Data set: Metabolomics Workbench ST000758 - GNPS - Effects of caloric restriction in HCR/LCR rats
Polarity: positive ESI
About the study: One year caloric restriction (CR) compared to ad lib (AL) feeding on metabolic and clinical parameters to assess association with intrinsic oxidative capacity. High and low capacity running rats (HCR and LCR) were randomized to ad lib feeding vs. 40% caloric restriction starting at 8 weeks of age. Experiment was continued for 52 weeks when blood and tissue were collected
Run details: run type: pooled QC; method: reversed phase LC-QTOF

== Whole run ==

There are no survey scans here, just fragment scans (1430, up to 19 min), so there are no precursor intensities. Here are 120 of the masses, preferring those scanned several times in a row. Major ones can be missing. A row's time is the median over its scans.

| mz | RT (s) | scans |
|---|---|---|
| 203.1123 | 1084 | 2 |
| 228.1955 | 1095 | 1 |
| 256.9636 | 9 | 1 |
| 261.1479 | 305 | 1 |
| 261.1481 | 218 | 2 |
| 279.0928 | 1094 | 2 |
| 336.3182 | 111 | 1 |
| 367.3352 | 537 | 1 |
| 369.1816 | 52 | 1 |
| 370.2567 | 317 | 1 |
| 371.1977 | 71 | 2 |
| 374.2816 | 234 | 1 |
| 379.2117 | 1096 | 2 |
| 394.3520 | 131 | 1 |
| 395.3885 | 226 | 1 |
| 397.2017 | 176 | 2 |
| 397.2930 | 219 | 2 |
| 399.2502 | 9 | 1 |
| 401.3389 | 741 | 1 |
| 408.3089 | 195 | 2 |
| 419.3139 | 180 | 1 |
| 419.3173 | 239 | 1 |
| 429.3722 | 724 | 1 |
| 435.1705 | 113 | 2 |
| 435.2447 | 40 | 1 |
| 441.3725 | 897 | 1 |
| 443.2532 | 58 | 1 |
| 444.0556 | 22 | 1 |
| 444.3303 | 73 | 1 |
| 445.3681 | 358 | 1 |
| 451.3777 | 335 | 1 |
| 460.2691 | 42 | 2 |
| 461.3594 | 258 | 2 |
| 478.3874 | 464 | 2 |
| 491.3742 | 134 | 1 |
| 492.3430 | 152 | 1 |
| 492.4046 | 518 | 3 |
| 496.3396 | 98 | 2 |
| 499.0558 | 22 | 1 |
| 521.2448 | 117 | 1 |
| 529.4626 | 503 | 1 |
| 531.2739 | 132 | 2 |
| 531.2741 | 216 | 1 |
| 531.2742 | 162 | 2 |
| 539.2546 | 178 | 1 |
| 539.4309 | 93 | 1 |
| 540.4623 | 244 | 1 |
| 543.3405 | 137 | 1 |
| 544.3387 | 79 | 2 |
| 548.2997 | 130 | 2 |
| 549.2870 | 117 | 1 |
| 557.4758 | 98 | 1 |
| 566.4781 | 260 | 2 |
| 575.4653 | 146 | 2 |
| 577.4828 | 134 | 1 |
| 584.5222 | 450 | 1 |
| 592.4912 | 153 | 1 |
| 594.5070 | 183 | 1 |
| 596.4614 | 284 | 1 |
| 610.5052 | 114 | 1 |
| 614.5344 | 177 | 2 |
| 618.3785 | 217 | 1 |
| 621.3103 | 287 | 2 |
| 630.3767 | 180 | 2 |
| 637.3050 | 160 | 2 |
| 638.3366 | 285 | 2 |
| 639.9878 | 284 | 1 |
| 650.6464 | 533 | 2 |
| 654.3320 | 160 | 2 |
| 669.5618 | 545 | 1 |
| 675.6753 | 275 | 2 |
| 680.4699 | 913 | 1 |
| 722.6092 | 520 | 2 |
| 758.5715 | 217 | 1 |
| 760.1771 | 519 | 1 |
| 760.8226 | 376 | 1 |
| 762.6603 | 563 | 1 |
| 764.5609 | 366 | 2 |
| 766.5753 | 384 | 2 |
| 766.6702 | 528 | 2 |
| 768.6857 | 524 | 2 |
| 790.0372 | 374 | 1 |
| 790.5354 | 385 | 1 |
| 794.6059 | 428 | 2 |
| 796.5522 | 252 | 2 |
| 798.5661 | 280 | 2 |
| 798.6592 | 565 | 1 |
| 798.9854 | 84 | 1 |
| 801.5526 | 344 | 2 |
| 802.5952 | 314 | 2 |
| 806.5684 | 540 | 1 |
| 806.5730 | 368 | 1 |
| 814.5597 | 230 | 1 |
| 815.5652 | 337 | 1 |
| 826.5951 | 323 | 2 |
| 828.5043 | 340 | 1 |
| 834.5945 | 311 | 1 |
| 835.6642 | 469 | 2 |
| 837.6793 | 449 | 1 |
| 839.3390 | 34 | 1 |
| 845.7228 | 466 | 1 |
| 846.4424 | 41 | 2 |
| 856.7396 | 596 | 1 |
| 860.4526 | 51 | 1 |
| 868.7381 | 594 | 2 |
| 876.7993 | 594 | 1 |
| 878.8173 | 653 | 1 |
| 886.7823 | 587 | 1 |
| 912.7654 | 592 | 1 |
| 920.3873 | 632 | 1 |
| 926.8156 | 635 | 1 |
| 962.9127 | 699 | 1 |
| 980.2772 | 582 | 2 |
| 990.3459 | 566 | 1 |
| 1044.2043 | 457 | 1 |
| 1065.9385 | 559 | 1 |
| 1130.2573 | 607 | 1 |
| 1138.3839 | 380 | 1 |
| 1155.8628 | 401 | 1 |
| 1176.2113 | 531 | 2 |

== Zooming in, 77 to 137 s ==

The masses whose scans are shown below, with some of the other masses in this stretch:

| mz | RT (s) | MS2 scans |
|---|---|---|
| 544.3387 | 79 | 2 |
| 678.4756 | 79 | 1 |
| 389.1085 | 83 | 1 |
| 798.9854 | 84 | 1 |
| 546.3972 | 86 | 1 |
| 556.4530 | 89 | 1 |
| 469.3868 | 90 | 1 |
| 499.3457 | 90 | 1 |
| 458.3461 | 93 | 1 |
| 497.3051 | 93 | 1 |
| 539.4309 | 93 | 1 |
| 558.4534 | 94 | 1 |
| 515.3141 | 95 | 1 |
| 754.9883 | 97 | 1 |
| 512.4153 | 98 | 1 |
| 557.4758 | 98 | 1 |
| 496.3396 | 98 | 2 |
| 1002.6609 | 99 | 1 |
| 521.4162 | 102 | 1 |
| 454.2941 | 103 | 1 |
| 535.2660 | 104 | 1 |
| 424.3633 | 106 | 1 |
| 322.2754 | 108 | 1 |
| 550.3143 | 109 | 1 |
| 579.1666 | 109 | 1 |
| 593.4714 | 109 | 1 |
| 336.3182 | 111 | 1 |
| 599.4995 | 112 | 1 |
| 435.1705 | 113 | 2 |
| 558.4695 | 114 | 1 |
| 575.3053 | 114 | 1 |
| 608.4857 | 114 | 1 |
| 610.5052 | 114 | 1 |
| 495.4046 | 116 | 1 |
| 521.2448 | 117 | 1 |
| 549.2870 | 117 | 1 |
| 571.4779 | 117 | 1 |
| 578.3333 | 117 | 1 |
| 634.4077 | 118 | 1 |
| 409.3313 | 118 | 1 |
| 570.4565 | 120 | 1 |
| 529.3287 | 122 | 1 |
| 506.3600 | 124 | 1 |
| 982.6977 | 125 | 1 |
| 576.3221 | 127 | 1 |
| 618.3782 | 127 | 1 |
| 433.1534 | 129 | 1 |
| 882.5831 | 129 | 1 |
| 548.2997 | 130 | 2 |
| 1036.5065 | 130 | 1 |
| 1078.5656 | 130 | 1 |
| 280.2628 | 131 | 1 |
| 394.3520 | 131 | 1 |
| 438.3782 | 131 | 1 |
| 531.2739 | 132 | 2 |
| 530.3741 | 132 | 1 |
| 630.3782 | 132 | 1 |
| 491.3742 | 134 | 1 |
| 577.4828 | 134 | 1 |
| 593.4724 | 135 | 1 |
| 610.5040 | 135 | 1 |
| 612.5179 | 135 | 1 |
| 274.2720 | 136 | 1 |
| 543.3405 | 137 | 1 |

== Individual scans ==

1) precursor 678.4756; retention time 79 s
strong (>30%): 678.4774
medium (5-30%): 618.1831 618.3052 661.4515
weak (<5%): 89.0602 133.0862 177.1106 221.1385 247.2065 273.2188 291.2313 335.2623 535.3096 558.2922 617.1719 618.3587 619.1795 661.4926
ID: Composition C35H68NO11+; not identified further.

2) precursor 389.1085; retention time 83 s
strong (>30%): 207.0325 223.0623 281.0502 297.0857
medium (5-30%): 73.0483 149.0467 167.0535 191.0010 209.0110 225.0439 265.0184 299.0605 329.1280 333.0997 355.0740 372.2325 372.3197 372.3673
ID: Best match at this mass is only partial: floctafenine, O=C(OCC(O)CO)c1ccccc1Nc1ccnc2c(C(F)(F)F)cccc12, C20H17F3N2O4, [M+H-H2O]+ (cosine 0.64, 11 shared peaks).

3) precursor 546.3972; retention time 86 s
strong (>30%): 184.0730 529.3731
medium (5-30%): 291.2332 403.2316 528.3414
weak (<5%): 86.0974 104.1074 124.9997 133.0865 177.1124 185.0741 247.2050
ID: Tentative formulas, best first: C27H57NNaO8+, score 0.52. If right, neutral C27H57NO8, [M+Na]+. Assuming C27H57NNaO8+: fragments: 529.3731 C27H54NaO8+, 403.2316 C18H36NaO8+, 291.2332 C19H31O2+, 104.1074 C5H14NO+. Precursor loses NH3 to 529.3731.

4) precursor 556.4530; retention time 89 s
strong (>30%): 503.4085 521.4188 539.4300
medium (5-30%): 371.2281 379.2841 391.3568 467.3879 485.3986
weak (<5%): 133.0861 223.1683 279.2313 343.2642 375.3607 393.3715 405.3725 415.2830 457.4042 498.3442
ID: Tentative formulas, best first: C30H63NNaO6+, score 0.09. Precursor loses NH3 to 539.4300, H2O + NH3 to 521.4188.

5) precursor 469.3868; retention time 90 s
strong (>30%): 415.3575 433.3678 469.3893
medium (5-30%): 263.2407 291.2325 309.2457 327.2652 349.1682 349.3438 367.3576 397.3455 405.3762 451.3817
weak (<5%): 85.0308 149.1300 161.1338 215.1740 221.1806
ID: Precursor loses 2 H2O to 433.3678, 3 H2O to 415.3575.

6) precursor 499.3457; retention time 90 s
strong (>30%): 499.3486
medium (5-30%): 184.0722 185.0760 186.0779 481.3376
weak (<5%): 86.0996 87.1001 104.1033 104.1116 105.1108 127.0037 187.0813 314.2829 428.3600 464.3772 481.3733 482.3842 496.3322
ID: Precursor loses H2O to 481.3376. By mass alone: 127.0037 C5H3O4+.

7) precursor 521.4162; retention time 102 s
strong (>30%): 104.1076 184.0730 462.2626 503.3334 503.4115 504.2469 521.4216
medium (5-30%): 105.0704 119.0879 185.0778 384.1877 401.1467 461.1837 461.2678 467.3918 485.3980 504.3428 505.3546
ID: Precursor loses 2 H2O to 485.3980. By mass alone: 105.0704 C8H9+, 104.1076 C5H14NO+. Commonly read as 104.1076 (choline), though other structures fit.

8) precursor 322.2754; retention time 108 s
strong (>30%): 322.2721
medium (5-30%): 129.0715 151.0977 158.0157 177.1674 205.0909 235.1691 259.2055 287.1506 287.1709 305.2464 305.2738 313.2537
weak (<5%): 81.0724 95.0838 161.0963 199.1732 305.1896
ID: Tentative composition C20H36NO2+.

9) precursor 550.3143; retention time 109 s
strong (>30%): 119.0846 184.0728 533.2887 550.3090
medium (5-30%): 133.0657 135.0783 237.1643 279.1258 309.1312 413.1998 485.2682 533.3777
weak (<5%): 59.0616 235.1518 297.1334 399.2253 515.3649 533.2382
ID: Precursor loses NH3 to 533.2887.

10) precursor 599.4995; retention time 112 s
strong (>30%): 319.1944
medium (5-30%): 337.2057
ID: Tentative composition C34H67N2O6+. This ion alone may not settle the call.

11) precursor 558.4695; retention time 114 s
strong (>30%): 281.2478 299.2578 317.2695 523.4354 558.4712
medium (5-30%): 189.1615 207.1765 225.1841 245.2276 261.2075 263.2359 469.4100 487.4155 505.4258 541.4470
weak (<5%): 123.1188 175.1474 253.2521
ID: Tentative composition C32H64NO6+.
Peak formulas, by exact mass: 558.4712: C32H64NO6+ precursor; 541.4470: C32H61O6+ (loss of NH3); 523.4354: C32H59O5+ (loss of H2O + NH3); 505.4258: C32H57O4+ (loss of 2 H2O + NH3); 487.4155: C32H55O3+; 317.2695: C18H37O4+; 299.2578: C18H35O3+; 281.2478: C18H33O2+; 263.2359: C18H31O+; 261.2075: C14H29O4+; 253.2521: C17H33O+; 245.2276: C18H29+; 225.1841: C14H25O2+; 175.1474: C13H19+

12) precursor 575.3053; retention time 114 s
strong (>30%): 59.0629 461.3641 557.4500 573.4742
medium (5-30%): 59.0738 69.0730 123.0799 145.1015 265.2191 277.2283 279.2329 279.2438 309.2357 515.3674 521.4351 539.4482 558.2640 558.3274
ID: By mass alone: 145.1015 C11H13+.

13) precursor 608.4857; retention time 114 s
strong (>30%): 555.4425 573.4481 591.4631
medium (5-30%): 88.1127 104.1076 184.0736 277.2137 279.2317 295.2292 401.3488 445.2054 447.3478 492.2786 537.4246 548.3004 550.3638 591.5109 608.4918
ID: Ion C36H66NO6+, likely [M+NH4]+ of C36H62O6; structure open.
Peak formulas, by exact mass: 608.4918: C36H66NO6+ precursor; 591.4631: C36H63O6+ (loss of NH3); 555.4425: C36H59O4+ (loss of 2 H2O + NH3); 447.3478: C28H47O4+; 279.2317: C18H31O2+

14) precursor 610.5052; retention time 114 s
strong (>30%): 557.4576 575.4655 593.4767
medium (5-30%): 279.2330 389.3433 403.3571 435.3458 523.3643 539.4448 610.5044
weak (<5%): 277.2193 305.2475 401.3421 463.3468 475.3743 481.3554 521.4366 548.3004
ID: Ion C36H68NO6+, likely [M+NH4]+ of C36H64O6; structure open.
Peak formulas, by exact mass: 610.5044: C36H68NO6+ precursor; 593.4767: C36H65O6+ (loss of NH3); 575.4655: C36H63O5+ (loss of H2O + NH3); 557.4576: C36H61O4+ (loss of 2 H2O + NH3); 539.4448: C36H59O3+; 435.3458: C27H47O4+; 403.3571: C27H47O2+; 389.3433: C26H45O2+; 279.2330: C18H31O2+

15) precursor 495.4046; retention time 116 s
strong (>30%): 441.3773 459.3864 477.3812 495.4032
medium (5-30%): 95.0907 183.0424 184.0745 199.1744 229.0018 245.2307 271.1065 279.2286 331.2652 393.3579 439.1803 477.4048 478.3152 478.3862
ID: Tentative composition C30H55O5+.

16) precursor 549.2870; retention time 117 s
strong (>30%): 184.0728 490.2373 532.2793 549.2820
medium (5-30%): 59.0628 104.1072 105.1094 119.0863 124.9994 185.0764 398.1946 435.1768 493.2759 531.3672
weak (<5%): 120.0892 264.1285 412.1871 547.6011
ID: By mass alone: 119.0863 C9H11+, 104.1072 C5H14NO+. Commonly read as 104.1072 (choline), though other structures fit.

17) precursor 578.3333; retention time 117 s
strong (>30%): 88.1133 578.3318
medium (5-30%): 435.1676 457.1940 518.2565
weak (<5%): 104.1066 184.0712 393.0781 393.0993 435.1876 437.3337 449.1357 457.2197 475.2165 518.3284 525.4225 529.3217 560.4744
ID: By mass alone: 104.1066 C5H14NO+.

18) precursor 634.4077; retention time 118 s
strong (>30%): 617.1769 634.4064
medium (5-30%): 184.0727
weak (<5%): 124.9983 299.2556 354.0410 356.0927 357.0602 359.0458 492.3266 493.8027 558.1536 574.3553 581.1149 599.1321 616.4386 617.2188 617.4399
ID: Tentative composition C32H61NO9P+.

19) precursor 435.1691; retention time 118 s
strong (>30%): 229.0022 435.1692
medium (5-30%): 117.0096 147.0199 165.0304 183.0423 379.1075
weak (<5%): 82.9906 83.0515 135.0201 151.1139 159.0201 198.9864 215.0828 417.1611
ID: Ion C19H33O7P2+, likely [M+H]+ of C19H32O7P2; structure open. Likely class: Benzene and substituted derivatives.
Peak formulas, by exact mass: 435.1692: C19H33O7P2+ precursor; 417.1611: C19H31O6P2+ (loss of H2O); 379.1075: C15H25O7P2+ (loss of C4H8); 229.0022: C5H11O6P2+; 165.0304: C5H10O4P+; 159.0201: C6H8O3P+; 147.0199: C5H8O3P+; 135.0201: C4H8O3P+
Possible structures for C19H32O7P2 [M+H]+ (probability): CC(C)(C)c1ccc(OP2OCC(CO)(COP(O)O)CO2)c(C(C)(C)C)c1 (in silico), p=20%; something else, p=80%

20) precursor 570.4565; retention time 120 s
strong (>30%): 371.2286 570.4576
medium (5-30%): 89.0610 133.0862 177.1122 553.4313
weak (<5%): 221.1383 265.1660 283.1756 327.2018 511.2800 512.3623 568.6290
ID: Ion C29H64NO9+, likely [M+NH4]+ of C29H60O9; structure open.
Peak formulas, by exact mass: 570.4576: C29H64NO9+ precursor; 553.4313: C29H61O9+ (loss of NH3); 371.2286: C16H35O9+; 327.2018: C14H31O8+; 283.1756: C12H27O7+; 221.1383: C10H21O5+; 177.1122: C8H17O4+; 133.0862: C6H13O3+
Possible structures for C29H60O9 [M+NH4]+ (probability): CCCCCCCCCCCC(C)OCCOCCOCCOCCOCCOCCOCCOCCO, p=23%; CCCCCCCCCCCCCOCCOCCOCCOCCOCCOCCOCCOCCO, p=6%; CCCCCCC(CCCCCC)OCCOCCOCCOCCOCCOCCOCCOCCO (in silico), p=3%; something else, p=68%

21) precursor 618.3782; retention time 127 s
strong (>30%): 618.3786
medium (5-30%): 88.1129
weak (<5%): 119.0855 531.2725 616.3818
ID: Tentative formulas, best first: C38H52NO6+, score 0.17. By mass alone: 88.1129 C5H14N+.

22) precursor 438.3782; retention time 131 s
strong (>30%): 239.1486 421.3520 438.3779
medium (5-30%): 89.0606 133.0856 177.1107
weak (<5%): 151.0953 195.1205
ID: Ion C23H52NO6+, likely [M+NH4]+ of C23H48O6; structure open. Likely class: Organooxygen compounds.
Peak formulas, by exact mass: 438.3779: C23H52NO6+ precursor; 421.3520: C23H49O6+ (loss of NH3); 239.1486: C10H23O6+
Possible structures for C23H48O6 [M+NH4]+ (probability): 2-[2-[2-[2-(2-tridecoxyethoxy)ethoxy]ethoxy]ethoxy]ethanol, CCCCCCCCCCCCCOCCOCCOCCOCCOCCO, p=20%; CCCCCCCCCCCC(C)OCCOCCOCCOCCOCCO (in silico), p=8%; CC(C)CC(C)CCCC(C)CCOCCOCCOCCOCCOCCO, p=3%; something else, p=69%

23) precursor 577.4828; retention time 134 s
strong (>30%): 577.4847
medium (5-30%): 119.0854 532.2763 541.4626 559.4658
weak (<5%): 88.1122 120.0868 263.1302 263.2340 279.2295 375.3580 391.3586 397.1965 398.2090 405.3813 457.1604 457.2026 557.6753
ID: Precursor loses 2 H2O to 541.4626. By mass alone: 119.0854 C9H11+, 88.1122 C5H14N+.

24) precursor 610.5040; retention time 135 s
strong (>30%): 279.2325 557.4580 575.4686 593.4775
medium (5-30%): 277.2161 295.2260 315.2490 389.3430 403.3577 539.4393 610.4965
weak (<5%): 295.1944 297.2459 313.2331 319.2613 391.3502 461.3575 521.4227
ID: Ion C36H68NO6+, likely [M+NH4]+ of C36H64O6; structure open.
Peak formulas, by exact mass: 593.4775: C36H65O6+ (loss of NH3); 575.4686: C36H63O5+ (loss of H2O + NH3); 557.4580: C36H61O4+ (loss of 2 H2O + NH3); 403.3577: C27H47O2+; 389.3430: C26H45O2+; 295.2260: C18H31O3+; 279.2325: C18H31O2+; 277.2161: C18H29O2+

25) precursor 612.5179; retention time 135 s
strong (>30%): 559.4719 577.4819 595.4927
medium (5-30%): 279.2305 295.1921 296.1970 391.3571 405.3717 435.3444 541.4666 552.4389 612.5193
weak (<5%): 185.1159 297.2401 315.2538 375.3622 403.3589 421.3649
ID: Ion C36H70NO6+, likely [M+NH4]+ of C36H66O6; structure open.
Peak formulas, by exact mass: 612.5193: C36H70NO6+ precursor; 595.4927: C36H67O6+ (loss of NH3); 577.4819: C36H65O5+ (loss of H2O + NH3); 559.4719: C36H63O4+ (loss of 2 H2O + NH3); 405.3717: C27H49O2+; 391.3571: C26H47O2+; 315.2538: C18H35O4+; 295.1921: C17H27O4+; 279.2305: C18H31O2+

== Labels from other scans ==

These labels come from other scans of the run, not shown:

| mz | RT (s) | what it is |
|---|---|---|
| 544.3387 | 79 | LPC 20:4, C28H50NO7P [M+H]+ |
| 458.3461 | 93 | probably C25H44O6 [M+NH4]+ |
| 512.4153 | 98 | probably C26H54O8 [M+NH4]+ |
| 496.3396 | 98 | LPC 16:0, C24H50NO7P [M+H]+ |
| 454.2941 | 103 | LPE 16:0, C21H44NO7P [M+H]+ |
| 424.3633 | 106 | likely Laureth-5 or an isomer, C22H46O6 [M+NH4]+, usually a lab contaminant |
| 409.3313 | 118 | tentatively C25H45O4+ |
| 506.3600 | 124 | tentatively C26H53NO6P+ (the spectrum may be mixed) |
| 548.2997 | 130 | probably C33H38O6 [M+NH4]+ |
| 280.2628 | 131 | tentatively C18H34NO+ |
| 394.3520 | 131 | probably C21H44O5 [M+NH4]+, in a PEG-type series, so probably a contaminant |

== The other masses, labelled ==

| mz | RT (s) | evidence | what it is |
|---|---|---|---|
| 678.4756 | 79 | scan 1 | probably C35H68NO11+ |
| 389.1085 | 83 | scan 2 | no label |
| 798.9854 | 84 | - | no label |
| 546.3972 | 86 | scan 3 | no label |
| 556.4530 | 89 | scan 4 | no label |
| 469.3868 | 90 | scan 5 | no label |
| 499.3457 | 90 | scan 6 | no label |
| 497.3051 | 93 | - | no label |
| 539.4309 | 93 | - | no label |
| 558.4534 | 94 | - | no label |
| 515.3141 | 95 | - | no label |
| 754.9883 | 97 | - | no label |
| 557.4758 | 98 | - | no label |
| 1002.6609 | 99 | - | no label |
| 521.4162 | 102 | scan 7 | no label |
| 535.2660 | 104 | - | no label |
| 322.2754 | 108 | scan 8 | tentatively C20H36NO2+ |
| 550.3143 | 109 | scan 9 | no label |
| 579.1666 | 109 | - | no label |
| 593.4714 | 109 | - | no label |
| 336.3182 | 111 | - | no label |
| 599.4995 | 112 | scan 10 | tentatively C34H67N2O6+ |
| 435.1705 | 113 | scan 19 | probably C19H32O7P2 [M+H]+ |
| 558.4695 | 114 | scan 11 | tentatively C32H64NO6+ |
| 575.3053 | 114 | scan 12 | no label |
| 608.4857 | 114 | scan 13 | probably C36H62O6 [M+NH4]+ |
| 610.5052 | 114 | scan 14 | probably C36H64O6 [M+NH4]+ |
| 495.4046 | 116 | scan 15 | tentatively C30H55O5+ |
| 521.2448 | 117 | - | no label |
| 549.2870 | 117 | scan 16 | no label |
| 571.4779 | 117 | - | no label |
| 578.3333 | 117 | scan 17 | no label |
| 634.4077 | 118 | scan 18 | tentatively C32H61NO9P+ |
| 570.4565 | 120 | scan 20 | probably C29H60O9 [M+NH4]+, in a PEG-type series, so probably a contaminant |
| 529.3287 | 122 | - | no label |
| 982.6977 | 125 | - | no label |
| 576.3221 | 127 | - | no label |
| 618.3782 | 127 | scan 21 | no label |
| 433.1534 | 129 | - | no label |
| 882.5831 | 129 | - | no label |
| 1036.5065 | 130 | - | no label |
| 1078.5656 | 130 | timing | probably [2M+NH4]+ of the molecule that gives 548.2997 (C33H38O6) |
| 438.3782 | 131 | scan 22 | probably C23H48O6 [M+NH4]+, in a PEG-type series, so probably a contaminant |
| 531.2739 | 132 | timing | probably [M+H]+ of the molecule that gives 548.2997 (C33H38O6) |
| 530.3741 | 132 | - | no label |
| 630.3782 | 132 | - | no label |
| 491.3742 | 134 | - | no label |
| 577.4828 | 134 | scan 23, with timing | probably [M+H-H2O]+ of the molecule that gives 612.5179 (C36H66O6) |
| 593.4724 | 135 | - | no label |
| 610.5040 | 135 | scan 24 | probably C36H64O6 [M+NH4]+ |
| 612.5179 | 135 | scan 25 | probably C36H66O6 [M+NH4]+ |
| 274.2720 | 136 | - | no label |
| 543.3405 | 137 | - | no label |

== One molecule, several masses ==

- At 130 s, 3 masses probably come from one molecule, C33H38O6: 548.2997 [M+NH4]+, 531.2739 [M+H]+ and 1078.5656 [2M+NH4]+.
- At 135 s, 2 masses probably come from one molecule, C36H66O6: 612.5179 [M+NH4]+ and 577.4828 [M+H-H2O]+.